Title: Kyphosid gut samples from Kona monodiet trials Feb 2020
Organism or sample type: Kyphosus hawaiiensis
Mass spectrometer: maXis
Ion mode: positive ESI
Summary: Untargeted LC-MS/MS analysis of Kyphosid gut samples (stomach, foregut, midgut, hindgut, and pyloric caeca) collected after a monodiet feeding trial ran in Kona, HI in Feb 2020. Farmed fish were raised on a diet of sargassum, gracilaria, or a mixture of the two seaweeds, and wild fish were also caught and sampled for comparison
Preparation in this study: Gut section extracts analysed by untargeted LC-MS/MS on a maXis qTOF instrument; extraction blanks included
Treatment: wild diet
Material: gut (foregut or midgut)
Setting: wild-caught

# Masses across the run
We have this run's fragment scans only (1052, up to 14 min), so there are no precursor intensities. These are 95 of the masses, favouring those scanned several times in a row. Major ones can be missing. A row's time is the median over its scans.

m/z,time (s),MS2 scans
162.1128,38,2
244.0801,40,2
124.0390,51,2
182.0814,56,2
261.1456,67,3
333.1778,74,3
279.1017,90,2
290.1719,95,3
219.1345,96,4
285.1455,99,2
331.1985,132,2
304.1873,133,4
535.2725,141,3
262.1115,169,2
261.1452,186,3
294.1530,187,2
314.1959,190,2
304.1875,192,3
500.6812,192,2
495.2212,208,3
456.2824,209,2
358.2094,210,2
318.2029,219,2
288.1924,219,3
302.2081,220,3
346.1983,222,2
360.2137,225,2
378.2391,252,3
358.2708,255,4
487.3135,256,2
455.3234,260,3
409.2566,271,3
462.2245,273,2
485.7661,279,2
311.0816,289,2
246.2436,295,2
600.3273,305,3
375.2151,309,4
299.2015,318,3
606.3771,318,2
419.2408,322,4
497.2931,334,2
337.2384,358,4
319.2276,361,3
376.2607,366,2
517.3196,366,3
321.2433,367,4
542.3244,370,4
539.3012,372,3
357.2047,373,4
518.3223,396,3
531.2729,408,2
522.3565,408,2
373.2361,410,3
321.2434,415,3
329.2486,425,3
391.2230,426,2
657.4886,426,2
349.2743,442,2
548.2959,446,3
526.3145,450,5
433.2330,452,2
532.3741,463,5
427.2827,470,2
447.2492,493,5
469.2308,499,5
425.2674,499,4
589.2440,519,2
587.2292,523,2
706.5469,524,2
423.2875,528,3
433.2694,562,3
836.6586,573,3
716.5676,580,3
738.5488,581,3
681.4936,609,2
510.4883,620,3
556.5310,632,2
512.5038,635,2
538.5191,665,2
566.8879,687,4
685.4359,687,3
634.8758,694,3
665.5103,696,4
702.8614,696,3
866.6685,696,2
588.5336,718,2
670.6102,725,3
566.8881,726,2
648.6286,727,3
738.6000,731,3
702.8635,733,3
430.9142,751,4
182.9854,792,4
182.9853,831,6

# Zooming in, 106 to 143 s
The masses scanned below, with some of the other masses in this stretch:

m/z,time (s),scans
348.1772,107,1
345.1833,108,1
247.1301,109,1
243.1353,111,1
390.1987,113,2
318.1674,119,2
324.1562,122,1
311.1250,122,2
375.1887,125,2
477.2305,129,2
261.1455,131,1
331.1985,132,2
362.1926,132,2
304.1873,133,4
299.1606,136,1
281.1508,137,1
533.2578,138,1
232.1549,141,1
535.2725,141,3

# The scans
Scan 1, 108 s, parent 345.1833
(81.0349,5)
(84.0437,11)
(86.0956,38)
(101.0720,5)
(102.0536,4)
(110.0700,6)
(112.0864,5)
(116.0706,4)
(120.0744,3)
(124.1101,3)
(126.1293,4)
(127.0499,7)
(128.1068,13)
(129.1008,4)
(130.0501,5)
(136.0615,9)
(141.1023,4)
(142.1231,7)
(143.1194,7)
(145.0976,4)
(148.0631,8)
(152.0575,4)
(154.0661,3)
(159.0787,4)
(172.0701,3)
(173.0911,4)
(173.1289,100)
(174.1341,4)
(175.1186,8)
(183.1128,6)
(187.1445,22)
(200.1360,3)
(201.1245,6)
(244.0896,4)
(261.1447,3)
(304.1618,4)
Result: By mass alone: 142.1231 C8H16NO+, 130.0501 C5H8NO3+, 128.1068 C7H14NO+, 127.0499 C5H7N2O2+, 86.0956 C5H12N+, 84.0437 C4H6NO+. Often a marker: 86.0956 (leucine or isoleucine immonium); isomers are possible.

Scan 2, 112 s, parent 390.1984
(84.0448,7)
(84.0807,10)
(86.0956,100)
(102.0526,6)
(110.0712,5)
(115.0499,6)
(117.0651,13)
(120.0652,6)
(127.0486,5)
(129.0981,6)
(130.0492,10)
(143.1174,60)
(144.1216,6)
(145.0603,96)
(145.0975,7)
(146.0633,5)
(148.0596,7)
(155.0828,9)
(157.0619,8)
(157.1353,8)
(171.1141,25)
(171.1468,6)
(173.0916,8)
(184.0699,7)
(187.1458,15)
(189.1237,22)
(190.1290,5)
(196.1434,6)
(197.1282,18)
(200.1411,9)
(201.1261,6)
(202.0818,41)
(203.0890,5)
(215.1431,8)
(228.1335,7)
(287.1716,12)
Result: Likely formula C15H27N5O7 ([M+H]+, ion C15H28N5O7+). Class: Polypeptides.
Assigned peaks:
- 287.1716 = C12H23N4O4+
- 228.1335 = C10H18N3O3+
- 202.0818 = C7H12N3O4+
- 197.1282 = C10H17N2O2+
- 196.1434 = C10H18N3O+
- 189.1237 = C8H17N2O3+
- 173.0916 = C7H13N2O3+
- 148.0596 = C5H10NO4+
- 145.0975 = C6H13N2O2+
- 145.0603 = C5H9N2O3+
- 143.1174 = C7H15N2O+
- 130.0492 = C5H8NO3+
- 120.0652 = C4H10NO3+
- 117.0651 = C4H9N2O2+
- 115.0499 = C4H7N2O2+
- 110.0712 = C5H8N3+
- 86.0956 = C5H12N+
- 84.0807 = C5H10N+
- 84.0448 = C4H6NO+

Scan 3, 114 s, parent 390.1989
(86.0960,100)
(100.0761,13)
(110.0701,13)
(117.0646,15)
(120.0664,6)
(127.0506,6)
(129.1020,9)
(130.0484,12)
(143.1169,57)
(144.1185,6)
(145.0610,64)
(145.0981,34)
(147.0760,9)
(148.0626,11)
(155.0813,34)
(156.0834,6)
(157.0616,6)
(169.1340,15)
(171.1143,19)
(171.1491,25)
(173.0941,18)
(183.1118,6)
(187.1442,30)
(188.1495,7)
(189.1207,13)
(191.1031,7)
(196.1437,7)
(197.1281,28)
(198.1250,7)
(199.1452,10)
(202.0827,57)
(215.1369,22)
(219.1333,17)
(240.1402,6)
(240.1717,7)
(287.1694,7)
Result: Likely formula C15H27N5O7 ([M+H]+, ion C15H28N5O7+).
Assigned peaks:
- 287.1694 = C12H23N4O4+
- 219.1333 = C9H19N2O4+
- 197.1281 = C10H17N2O2+
- 196.1437 = C10H18N3O+
- 191.1031 = C7H15N2O4+
- 187.1442 = C9H19N2O2+
- 183.1118 = C9H15N2O2+
- 173.0941 = C10H11N3+•
- 171.1491 = C9H19N2O+
- 169.1340 = C9H17N2O+
- 155.0813 = C7H11N2O2+
- 148.0626 = C8H8N2O+•
- 147.0760 = C5H11N2O3+
- 145.0610 = C5H9N2O3+
- 143.1169 = C7H15N2O+
- 129.1020 = C6H13N2O+
- 127.0506 = C5H7N2O2+
- 117.0646 = C4H9N2O2+
- 110.0701 = C5H8N3+
- 100.0761 = C5H10NO+
- 86.0960 = C5H12N+

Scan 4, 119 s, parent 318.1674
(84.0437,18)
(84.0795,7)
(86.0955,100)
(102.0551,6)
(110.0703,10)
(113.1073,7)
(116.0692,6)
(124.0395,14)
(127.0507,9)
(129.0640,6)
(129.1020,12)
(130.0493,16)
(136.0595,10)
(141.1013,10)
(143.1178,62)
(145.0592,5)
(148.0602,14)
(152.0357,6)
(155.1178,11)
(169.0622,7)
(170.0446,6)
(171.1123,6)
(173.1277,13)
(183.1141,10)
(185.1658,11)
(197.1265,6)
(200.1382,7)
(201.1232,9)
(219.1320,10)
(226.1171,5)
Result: Likely formula C13H23N3O6 ([M+H]+, ion C13H24N3O6+).
Structure candidates for C13H23N3O6 [M+H]+, most likely first:
- Leu-Gly-Glu, CC(C)CC(N)C(=O)NCC(=O)NC(CCC(=O)O)C(=O)O (9%)
- Ile-Gly-Glu, CCC(C)C(N)C(=O)NCC(=O)NC(CCC(=O)O)C(=O)O (4%)
- not listed (87%)
Assigned peaks:
- 226.1171 = C10H16N3O3+
- 219.1320 = C9H19N2O4+
- 201.1232 = C9H17N2O3+
- 200.1382 = C9H18N3O2+
- 173.1277 = C8H17N2O2+
- 171.1123 = C8H15N2O2+
- 170.0446 = C7H8NO4+
- 155.1178 = C8H15N2O+
- 148.0602 = C5H10NO4+
- 143.1178 = C7H15N2O+
- 141.1013 = C7H13N2O+
- 136.0595 = C4H10NO4+
- 130.0493 = C5H8NO3+
- 129.1020 = C6H13N2O+
- 127.0507 = C5H7N2O2+
- 124.0395 = C6H6NO2+
- 113.1073 = C6H13N2+
- 110.0703 = C5H8N3+
- 102.0551 = C4H8NO2+
- 86.0955 = C5H12N+
- 84.0437 = C4H6NO+

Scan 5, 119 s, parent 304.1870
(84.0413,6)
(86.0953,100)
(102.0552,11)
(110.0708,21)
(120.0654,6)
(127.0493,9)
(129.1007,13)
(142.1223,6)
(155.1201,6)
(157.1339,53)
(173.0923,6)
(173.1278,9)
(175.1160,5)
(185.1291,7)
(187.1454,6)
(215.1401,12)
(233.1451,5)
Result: Likely formula C13H25N3O5 ([M+H]+, ion C13H26N3O5+).
Structure candidates for C13H25N3O5 [M+H]+, most likely first:
- Ala-Ile-Thr, CCC(C)C(NC(=O)C(C)N)C(=O)NC(C(=O)O)C(C)O (7%)
- Ala-Leu-Thr, CC(C)CC(NC(=O)C(C)N)C(=O)NC(C(=O)O)C(C)O (5%)
- not listed (88%)
Assigned peaks:
- 215.1401 = C13H17N3+•
- 173.1278 = C8H17N2O2+
- 173.0923 = C7H13N2O3+
- 157.1339 = C8H17N2O+
- 142.1223 = C8H16NO+
- 127.0493 = C5H7N2O2+
- 120.0654 = C4H10NO3+
- 110.0708 = C5H8N3+
- 102.0552 = C4H8NO2+
- 86.0953 = C5H12N+

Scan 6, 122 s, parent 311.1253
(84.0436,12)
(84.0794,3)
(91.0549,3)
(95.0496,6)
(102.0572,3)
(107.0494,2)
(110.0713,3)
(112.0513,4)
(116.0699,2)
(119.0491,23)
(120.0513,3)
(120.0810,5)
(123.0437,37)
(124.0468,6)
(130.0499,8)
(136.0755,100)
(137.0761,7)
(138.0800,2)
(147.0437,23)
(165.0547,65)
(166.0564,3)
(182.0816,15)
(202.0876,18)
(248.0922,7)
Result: Level 2: Glutamyltyrosine | C14H18N2O6 | [M+H]+ | NC(CCC(=O)NC(Cc1ccc(O)cc1)C(=O)O)C(=O)O A positional isomer or stereoisomer could give the same spectrum.
Assigned peaks:
- 248.0922 = C13H14NO4+
- 182.0816 = C9H12NO3+
- 165.0547 = C9H9O3+
- 147.0437 = C9H7O2+
- 136.0755 = C8H10NO+ tyrosine immonium
- 130.0499 = C5H8NO3+
- 123.0437 = C7H7O2+
- 119.0491 = C8H7O+
- 95.0496 = C6H7O+
- 91.0549 = C7H7+ benzyl/tropylium
- 84.0436 = C4H6NO+

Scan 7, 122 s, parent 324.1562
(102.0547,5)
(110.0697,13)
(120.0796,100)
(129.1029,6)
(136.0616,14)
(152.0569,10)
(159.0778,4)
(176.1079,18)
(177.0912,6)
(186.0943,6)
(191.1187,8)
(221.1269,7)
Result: Likely Phe-Ala-Ser, CC(NC(=O)C(N)Cc1ccccc1)C(=O)NC(CO)C(=O)O or a close isomer (C15H21N3O5, [M+H]+).
Structure candidates for C15H21N3O5 [M+H]+, most likely first:
- Phe-Ala-Ser, CC(NC(=O)C(N)Cc1ccccc1)C(=O)NC(CO)C(=O)O (31%)
- Ala-Phe-Ser, CC(N)C(=O)NC(Cc1ccccc1)C(=O)NC(CO)C(=O)O (18%)
- Phe-Ser-Ala, CC(NC(=O)C(CO)NC(=O)C(N)Cc1ccccc1)C(=O)O (15%)
- not listed (36%)
Assigned peaks:
- 221.1269 = C12H17N2O2+
- 177.0912 = C11H13O2+
- 152.0569 = C7H8N2O2+•
- 120.0796 = C8H10N+
- 102.0547 = C4H8NO2+

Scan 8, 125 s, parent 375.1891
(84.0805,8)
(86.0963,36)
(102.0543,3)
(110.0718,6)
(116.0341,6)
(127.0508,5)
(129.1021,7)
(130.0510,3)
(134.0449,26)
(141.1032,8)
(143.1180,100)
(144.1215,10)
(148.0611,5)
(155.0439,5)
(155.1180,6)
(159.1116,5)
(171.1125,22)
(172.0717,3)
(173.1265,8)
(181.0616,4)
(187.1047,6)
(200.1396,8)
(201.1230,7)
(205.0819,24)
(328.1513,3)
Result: Likely formula C15H26N4O7 ([M+H]+, ion C15H27N4O7+).
Assigned peaks:
- 205.0819 = C7H13N2O5+
- 201.1230 = C9H17N2O3+
- 200.1396 = C9H18N3O2+
- 171.1125 = C8H15N2O2+
- 159.1116 = C7H15N2O2+
- 155.1180 = C8H15N2O+
- 155.0439 = C6H7N2O3+
- 143.1180 = C7H15N2O+
- 134.0449 = C4H8NO4+
- 129.1021 = C6H13N2O+
- 116.0341 = C4H6NO3+
- 110.0718 = C5H8N3+
- 86.0963 = C5H12N+
- 84.0805 = C5H10N+

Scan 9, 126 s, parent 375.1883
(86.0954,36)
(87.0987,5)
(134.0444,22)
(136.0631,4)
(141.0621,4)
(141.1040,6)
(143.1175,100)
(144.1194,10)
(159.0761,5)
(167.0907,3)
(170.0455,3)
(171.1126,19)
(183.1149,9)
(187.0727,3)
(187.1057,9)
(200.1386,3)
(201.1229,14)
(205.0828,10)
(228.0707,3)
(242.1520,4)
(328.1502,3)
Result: Likely formula C15H26N4O7 ([M+H]+, ion C15H27N4O7+).
Assigned peaks:
- 205.0828 = C10H11N3O2+•
- 201.1229 = C9H17N2O3+
- 171.1126 = C8H15N2O2+
- 159.0761 = C6H11N2O3+
- 143.1175 = C7H15N2O+
- 134.0444 = C4H8NO4+
- 86.0954 = C5H12N+

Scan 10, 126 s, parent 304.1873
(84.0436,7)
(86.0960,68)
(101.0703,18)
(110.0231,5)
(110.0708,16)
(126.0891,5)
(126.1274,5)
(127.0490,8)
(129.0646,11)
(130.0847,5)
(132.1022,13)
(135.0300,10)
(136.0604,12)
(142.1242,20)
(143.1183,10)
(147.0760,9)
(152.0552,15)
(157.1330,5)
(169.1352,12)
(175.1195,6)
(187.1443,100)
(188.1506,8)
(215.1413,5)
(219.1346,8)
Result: Likely formula C13H25N3O5 ([M+H]+, ion C13H26N3O5+).
Structure candidates for C13H25N3O5 [M+H]+, most likely first:
- Thr-Ile-Ala, CCC(C)C(NC(=O)C(N)C(C)O)C(=O)NC(C)C(=O)O (15%)
- Thr-Leu-Ala, CC(C)CC(NC(=O)C(N)C(C)O)C(=O)NC(C)C(=O)O (8%)
- not listed (77%)
Assigned peaks:
- 219.1346 = C9H19N2O4+
- 187.1443 = C9H19N2O2+
- 157.1330 = C8H17N2O+
- 152.0552 = C4H10NO5+
- 147.0760 = C5H11N2O3+
- 143.1183 = C7H15N2O+
- 136.0604 = C4H10NO4+
- 132.1022 = C6H14NO2+
- 129.0646 = C5H9N2O2+
- 127.0490 = C5H7N2O2+
- 126.1274 = C8H16N+
- 110.0708 = C5H8N3+
- 110.0231 = C5H4NO2+
- 101.0703 = C4H9N2O+
- 86.0960 = C5H12N+
- 84.0436 = C4H6NO+

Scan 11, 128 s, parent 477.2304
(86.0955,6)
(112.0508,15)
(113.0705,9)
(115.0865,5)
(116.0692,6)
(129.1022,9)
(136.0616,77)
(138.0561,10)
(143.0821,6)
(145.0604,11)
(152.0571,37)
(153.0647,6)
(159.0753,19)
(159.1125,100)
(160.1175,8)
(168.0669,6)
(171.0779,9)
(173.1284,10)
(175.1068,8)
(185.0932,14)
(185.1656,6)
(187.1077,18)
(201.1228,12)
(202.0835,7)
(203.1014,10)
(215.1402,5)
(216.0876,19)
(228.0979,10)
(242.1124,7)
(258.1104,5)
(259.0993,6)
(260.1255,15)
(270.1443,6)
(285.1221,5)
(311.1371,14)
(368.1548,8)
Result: By mass alone: 159.0753 C6H11N2O3+, 145.0604 C5H9N2O3+, 129.1022 C6H13N2O+, 115.0865 C5H11N2O+, 113.0705 C5H9N2O+, 86.0955 C5H12N+.

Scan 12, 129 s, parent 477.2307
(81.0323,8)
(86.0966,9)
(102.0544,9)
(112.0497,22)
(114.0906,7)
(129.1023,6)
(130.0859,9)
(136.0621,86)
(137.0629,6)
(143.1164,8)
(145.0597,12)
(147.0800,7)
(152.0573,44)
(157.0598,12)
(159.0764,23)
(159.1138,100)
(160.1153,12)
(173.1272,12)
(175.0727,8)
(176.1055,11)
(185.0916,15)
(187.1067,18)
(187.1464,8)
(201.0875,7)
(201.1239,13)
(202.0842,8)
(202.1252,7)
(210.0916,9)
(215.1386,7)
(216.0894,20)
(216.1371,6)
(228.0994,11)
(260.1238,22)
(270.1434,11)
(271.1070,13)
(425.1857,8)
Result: By mass alone: 157.0598 C6H9N2O3+, 145.0597 C5H9N2O3+, 129.1023 C6H13N2O+, 112.0497 C4H6N3O+, 102.0544 C4H8NO2+, 86.0966 C5H12N+.

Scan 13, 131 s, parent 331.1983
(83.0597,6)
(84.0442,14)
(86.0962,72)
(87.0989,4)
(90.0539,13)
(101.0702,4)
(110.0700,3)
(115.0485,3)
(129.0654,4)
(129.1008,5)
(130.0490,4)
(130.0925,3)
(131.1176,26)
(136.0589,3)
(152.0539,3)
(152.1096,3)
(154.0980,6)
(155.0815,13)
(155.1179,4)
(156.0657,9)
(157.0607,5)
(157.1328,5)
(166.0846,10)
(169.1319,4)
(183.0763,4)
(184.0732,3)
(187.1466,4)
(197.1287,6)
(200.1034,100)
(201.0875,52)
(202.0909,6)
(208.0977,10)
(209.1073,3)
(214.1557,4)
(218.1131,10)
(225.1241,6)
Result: Likely formula C14H26N4O5 ([M+H]+, ion C14H27N4O5+).
Structure candidates for C14H26N4O5 [M+H]+, most likely first:
- Leu-Gln-Ala, CC(C)CC(N)C(=O)NC(CCC(N)=O)C(=O)NC(C)C(=O)O (6%)
- Ile-Gln-Ala, CCC(C)C(N)C(=O)NC(CCC(N)=O)C(=O)NC(C)C(=O)O (5%)
- not listed (89%)
Assigned peaks:
- 225.1241 = C11H17N2O3+
- 218.1131 = C8H16N3O4+
- 201.0875 = C8H13N2O4+
- 197.1287 = C10H17N2O2+
- 166.0846 = C7H10N4O+•
- 157.1328 = C8H17N2O+
- 157.0607 = C6H9N2O3+
- 156.0657 = C7H10NO3+
- 155.1179 = C8H15N2O+
- 155.0815 = C7H11N2O2+
- 131.1176 = C6H15N2O+
- 130.0490 = C5H8NO3+
- 90.0539 = C3H8NO2+
- 86.0962 = C5H12N+
- 84.0442 = C4H6NO+
- 83.0597 = C4H7N2+

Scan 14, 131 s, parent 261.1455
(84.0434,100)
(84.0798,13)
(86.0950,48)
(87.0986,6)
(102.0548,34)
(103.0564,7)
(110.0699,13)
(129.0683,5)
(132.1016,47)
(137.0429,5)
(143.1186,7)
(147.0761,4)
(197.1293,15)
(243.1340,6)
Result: Likely formula C11H20N2O5 ([M+H]+, ion C11H21N2O5+). Class: Carboxylic acids and derivatives.
Structure candidates for C11H20N2O5 [M+H]+, most likely first:
- Glu-Leu, CC(C)CC(NC(=O)C(N)CCC(=O)O)C(=O)O (50%)
- glutamylisoleucine, CCC(C)C(NC(=O)C(N)CCC(=O)O)C(=O)O (4%)
- not listed (46%)
Assigned peaks:
- 243.1340 = C11H19N2O4+
- 147.0761 = C5H11N2O3+
- 132.1016 = C6H14NO2+
- 102.0548 = C4H8NO2+
- 84.0798 = C5H10N+
- 84.0434 = C4H6NO+

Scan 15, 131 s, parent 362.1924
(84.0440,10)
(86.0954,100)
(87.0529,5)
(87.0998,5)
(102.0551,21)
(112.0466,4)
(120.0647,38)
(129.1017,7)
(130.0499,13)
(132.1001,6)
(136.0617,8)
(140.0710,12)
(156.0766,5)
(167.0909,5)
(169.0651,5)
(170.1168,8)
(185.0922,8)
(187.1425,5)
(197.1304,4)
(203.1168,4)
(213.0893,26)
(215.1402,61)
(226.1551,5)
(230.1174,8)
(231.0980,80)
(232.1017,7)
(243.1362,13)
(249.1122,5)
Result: Likely formula C15H27N3O7 ([M+H]+, ion C15H28N3O7+).
Structure candidates for C15H27N3O7 [M+H]+, most likely first:
- Leu-Glu-Thr, CC(C)CC(N)C(=O)NC(CCC(=O)O)C(=O)NC(C(=O)O)C(C)O (7%)
- Ile-Glu-Thr, CCC(C)C(N)C(=O)NC(CCC(=O)O)C(=O)NC(C(=O)O)C(C)O (3%)
- not listed (90%)
Assigned peaks:
- 249.1122 = C14H17O4+
- 243.1362 = C14H17N3O+•
- 231.0980 = C9H15N2O5+
- 230.1174 = C14H16NO2+
- 226.1551 = C11H20N3O2+
- 215.1402 = C13H17N3+•
- 203.1168 = C12H15N2O+
- 187.1425 = C9H19N2O2+
- 185.0922 = C8H13N2O3+
- 170.1168 = C9H16NO2+
- 169.0651 = C12H9O+
- 167.0909 = C6H15O5+
- 156.0766 = C6H10N3O2+
- 140.0710 = C7H10NO2+
- 130.0499 = C5H8NO3+
- 129.1017 = C6H13N2O+
- 120.0647 = C4H10NO3+
- 102.0551 = C4H8NO2+
- 86.0954 = C5H12N+
- 84.0440 = C4H6NO+

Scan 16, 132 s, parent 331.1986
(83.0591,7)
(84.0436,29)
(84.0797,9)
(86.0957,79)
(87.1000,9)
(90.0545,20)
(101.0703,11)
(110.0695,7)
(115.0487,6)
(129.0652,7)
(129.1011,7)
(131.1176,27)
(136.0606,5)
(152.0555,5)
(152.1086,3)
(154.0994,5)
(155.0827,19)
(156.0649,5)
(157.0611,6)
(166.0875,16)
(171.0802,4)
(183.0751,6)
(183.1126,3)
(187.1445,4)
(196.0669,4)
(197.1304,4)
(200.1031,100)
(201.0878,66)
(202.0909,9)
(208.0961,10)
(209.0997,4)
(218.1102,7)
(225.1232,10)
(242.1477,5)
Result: Likely formula C14H26N4O5 ([M+H]+, ion C14H27N4O5+).
Structure candidates for C14H26N4O5 [M+H]+, most likely first:
- Leu-Gln-Ala, CC(C)CC(N)C(=O)NC(CCC(N)=O)C(=O)NC(C)C(=O)O (6%)
- Ile-Gln-Ala, CCC(C)C(N)C(=O)NC(CCC(N)=O)C(=O)NC(C)C(=O)O (5%)
- not listed (89%)
Assigned peaks:
- 242.1477 = C11H20N3O3+
- 225.1232 = C11H17N2O3+
- 208.0961 = C11H14NO3+
- 200.1031 = C8H14N3O3+
- 187.1445 = C9H19N2O2+
- 183.0751 = C8H11N2O3+
- 157.0611 = C6H9N2O3+
- 156.0649 = C7H10NO3+
- 152.0555 = C4H10NO5+
- 136.0606 = C4H10NO4+
- 131.1176 = C6H15N2O+
- 129.1011 = C6H13N2O+
- 129.0652 = C5H9N2O2+
- 101.0703 = C4H9N2O+
- 90.0545 = C3H8NO2+
- 86.0957 = C5H12N+
- 84.0797 = C5H10N+
- 84.0436 = C4H6NO+

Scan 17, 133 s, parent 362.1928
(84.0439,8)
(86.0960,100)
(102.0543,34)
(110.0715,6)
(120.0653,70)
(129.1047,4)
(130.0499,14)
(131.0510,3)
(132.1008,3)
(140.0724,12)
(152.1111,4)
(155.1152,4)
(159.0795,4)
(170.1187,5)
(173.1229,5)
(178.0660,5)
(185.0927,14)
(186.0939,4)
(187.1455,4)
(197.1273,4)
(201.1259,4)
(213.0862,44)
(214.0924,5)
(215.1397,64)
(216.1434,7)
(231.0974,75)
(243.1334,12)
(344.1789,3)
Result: Likely formula C15H27N3O7 ([M+H]+, ion C15H28N3O7+).
Structure candidates for C15H27N3O7 [M+H]+, most likely first:
- Leu-Glu-Thr, CC(C)CC(N)C(=O)NC(CCC(=O)O)C(=O)NC(C(=O)O)C(C)O (7%)
- Ile-Glu-Thr, CCC(C)C(N)C(=O)NC(CCC(=O)O)C(=O)NC(C(=O)O)C(C)O (3%)
- not listed (90%)
Assigned peaks:
- 243.1334 = C11H19N2O4+
- 231.0974 = C9H15N2O5+
- 215.1397 = C10H19N2O3+
- 213.0862 = C9H13N2O4+
- 130.0499 = C5H8NO3+
- 120.0653 = C4H10NO3+
- 110.0715 = C5H8N3+
- 102.0543 = C4H8NO2+
- 86.0960 = C5H12N+
- 84.0439 = C4H6NO+

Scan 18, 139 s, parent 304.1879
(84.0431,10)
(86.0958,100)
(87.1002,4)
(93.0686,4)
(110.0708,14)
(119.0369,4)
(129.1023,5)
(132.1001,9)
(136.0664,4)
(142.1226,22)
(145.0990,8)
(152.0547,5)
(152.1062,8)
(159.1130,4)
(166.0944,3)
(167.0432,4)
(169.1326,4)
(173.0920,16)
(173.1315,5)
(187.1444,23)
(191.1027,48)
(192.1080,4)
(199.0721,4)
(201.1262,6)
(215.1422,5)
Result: Likely formula C13H25N3O5 ([M+H]+, ion C13H26N3O5+).
Structure candidates for C13H25N3O5 [M+H]+, most likely first:
- Ile-Thr-Ala, CCC(C)C(N)C(=O)NC(C(=O)NC(C)C(=O)O)C(C)O (45%)
- Leu-Thr-Ala, CC(C)CC(N)C(=O)NC(C(=O)NC(C)C(=O)O)C(C)O (6%)
- not listed (49%)
Assigned peaks:
- 191.1027 = C7H15N2O4+
- 187.1444 = C9H19N2O2+
- 173.0920 = C7H13N2O3+
- 159.1130 = C7H15N2O2+
- 152.1062 = C9H14NO+
- 152.0547 = C4H10NO5+
- 142.1226 = C8H16NO+
- 129.1023 = C6H13N2O+
- 110.0708 = C5H8N3+
- 86.0958 = C5H12N+

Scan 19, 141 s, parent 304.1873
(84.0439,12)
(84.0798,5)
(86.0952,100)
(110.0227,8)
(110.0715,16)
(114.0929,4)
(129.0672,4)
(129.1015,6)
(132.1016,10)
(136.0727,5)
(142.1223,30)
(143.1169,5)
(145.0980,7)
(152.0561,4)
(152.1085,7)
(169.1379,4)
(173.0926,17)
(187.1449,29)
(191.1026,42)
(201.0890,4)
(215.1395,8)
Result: Likely formula C13H25N3O5 ([M+H]+, ion C13H26N3O5+). Class: Polypeptides.
Structure candidates for C13H25N3O5 [M+H]+, most likely first:
- Ile-Thr-Ala, CCC(C)C(N)C(=O)NC(C(=O)NC(C)C(=O)O)C(C)O (45%)
- Leu-Thr-Ala, CC(C)CC(N)C(=O)NC(C(=O)NC(C)C(=O)O)C(C)O (6%)
- not listed (49%)
Assigned peaks:
- 215.1395 = C10H19N2O3+
- 191.1026 = C7H15N2O4+
- 143.1169 = C7H15N2O+
- 142.1223 = C8H16NO+
- 132.1016 = C6H14NO2+
- 129.1015 = C6H13N2O+
- 110.0715 = C5H8N3+
- 110.0227 = C5H4NO2+
- 86.0952 = C5H12N+
- 84.0798 = C5H10N+
- 84.0439 = C4H6NO+

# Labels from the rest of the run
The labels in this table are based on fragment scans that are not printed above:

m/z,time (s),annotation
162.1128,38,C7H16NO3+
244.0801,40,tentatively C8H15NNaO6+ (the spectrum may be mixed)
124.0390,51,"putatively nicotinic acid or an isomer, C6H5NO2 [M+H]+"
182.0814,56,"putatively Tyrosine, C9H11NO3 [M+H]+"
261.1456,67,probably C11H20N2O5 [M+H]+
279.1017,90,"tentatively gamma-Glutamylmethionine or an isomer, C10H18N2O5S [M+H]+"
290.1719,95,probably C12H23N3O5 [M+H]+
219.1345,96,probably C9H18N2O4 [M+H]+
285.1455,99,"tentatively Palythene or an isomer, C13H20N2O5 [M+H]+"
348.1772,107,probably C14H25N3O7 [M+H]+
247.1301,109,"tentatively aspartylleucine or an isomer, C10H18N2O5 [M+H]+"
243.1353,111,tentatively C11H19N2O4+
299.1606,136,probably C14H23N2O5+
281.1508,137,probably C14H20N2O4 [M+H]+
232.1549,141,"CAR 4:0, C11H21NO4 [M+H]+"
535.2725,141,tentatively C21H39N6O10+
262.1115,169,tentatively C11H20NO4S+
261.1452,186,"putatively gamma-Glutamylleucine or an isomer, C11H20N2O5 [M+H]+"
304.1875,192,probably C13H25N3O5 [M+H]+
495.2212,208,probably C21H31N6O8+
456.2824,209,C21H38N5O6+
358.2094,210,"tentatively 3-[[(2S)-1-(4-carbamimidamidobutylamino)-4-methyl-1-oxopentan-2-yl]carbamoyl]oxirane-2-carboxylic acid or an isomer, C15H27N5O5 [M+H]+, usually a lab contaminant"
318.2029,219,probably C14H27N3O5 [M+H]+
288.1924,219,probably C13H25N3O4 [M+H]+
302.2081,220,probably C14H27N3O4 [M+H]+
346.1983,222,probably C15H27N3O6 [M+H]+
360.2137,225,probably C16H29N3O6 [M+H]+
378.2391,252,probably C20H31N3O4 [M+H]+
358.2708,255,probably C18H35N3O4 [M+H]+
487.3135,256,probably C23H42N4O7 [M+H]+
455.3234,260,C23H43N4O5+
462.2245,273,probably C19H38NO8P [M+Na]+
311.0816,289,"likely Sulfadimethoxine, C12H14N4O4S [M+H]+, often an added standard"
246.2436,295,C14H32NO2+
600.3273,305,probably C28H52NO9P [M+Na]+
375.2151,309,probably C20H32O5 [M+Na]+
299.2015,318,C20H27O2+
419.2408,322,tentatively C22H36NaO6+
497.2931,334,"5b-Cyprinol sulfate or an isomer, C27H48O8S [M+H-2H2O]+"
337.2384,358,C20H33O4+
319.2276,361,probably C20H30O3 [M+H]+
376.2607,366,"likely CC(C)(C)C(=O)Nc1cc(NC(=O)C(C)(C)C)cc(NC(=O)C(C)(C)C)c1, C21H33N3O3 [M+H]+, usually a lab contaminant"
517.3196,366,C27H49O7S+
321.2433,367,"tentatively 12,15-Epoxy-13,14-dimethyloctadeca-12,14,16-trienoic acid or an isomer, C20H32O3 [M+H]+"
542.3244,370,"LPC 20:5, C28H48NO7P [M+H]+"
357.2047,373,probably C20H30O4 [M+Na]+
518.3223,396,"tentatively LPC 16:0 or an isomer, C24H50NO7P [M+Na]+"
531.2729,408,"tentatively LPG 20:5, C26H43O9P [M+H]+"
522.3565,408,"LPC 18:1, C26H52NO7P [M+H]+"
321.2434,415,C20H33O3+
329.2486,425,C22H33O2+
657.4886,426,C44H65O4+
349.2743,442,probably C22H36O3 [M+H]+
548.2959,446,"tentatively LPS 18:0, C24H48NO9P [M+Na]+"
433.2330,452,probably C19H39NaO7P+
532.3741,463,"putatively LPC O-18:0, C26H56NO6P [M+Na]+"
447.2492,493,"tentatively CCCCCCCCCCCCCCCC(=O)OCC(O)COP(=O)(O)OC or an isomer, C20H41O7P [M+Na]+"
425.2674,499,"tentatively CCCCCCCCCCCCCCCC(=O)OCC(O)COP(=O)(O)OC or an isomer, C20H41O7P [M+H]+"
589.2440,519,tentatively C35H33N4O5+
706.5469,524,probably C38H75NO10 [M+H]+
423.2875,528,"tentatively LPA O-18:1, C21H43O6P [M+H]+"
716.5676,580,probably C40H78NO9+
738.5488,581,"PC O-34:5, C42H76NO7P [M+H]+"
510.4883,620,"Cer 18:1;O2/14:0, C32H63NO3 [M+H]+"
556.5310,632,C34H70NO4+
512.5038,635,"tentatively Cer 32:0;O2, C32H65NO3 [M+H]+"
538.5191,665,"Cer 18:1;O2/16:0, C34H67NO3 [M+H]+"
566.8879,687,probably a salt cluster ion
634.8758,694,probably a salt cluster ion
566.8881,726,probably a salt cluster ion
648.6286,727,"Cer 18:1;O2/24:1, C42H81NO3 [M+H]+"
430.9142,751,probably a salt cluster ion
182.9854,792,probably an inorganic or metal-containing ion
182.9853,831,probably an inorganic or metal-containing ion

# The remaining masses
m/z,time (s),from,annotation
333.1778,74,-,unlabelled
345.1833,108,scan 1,unlabelled
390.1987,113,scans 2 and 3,probably C15H27N5O7 [M+H]+
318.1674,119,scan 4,probably C13H23N3O6 [M+H]+
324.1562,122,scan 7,"likely Phe-Ala-Ser or an isomer, C15H21N3O5 [M+H]+"
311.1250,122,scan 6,"putatively Glutamyltyrosine, C14H18N2O6 [M+H]+"
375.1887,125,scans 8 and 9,probably C15H26N4O7 [M+H]+
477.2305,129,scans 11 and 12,unlabelled
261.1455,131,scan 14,probably C11H20N2O5 [M+H]+
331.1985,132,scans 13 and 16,probably C14H26N4O5 [M+H]+
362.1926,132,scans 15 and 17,probably C15H27N3O7 [M+H]+
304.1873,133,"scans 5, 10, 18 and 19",probably C13H25N3O5 [M+H]+
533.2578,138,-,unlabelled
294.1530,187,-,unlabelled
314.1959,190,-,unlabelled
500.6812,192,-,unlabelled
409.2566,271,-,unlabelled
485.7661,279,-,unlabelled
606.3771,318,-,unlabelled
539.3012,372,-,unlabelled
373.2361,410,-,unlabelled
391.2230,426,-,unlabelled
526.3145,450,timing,probably [M+H]+ of the molecule that gives 548.2959 (tentatively LPS 18:0)
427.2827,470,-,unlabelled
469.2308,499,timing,probably [M+2Na-H]+ of the molecule that gives 425.2674 (tentatively CCCCCCCCCCCCCCCC(=O)OCC(O)COP(=O)(O)OC or an isomer)
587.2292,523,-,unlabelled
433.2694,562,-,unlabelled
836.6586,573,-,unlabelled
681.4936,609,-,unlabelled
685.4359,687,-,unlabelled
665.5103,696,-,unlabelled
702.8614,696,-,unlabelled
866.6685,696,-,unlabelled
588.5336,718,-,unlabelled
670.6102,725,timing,probably [M+Na]+ of the molecule that gives 648.6286 (Cer 18:1;O2/24:1)
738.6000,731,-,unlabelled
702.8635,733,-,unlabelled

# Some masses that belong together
- At 446 s, 2 masses probably come from one molecule, tentatively LPS 18:0 (C24H48NO9P): 548.2959 [M+Na]+ and 526.3145 [M+H]+.
- At 499 s, 2 masses probably come from one molecule, tentatively CCCCCCCCCCCCCCCC(=O)OCC(O)COP(=O)(O)OC or an isomer (C20H41O7P): 425.2674 [M+H]+ and 469.2308 [M+2Na-H]+.
- At 727 s, 2 masses probably come from one molecule, Cer 18:1;O2/24:1 (C42H81NO3): 648.6286 [M+H]+ and 670.6102 [M+Na]+.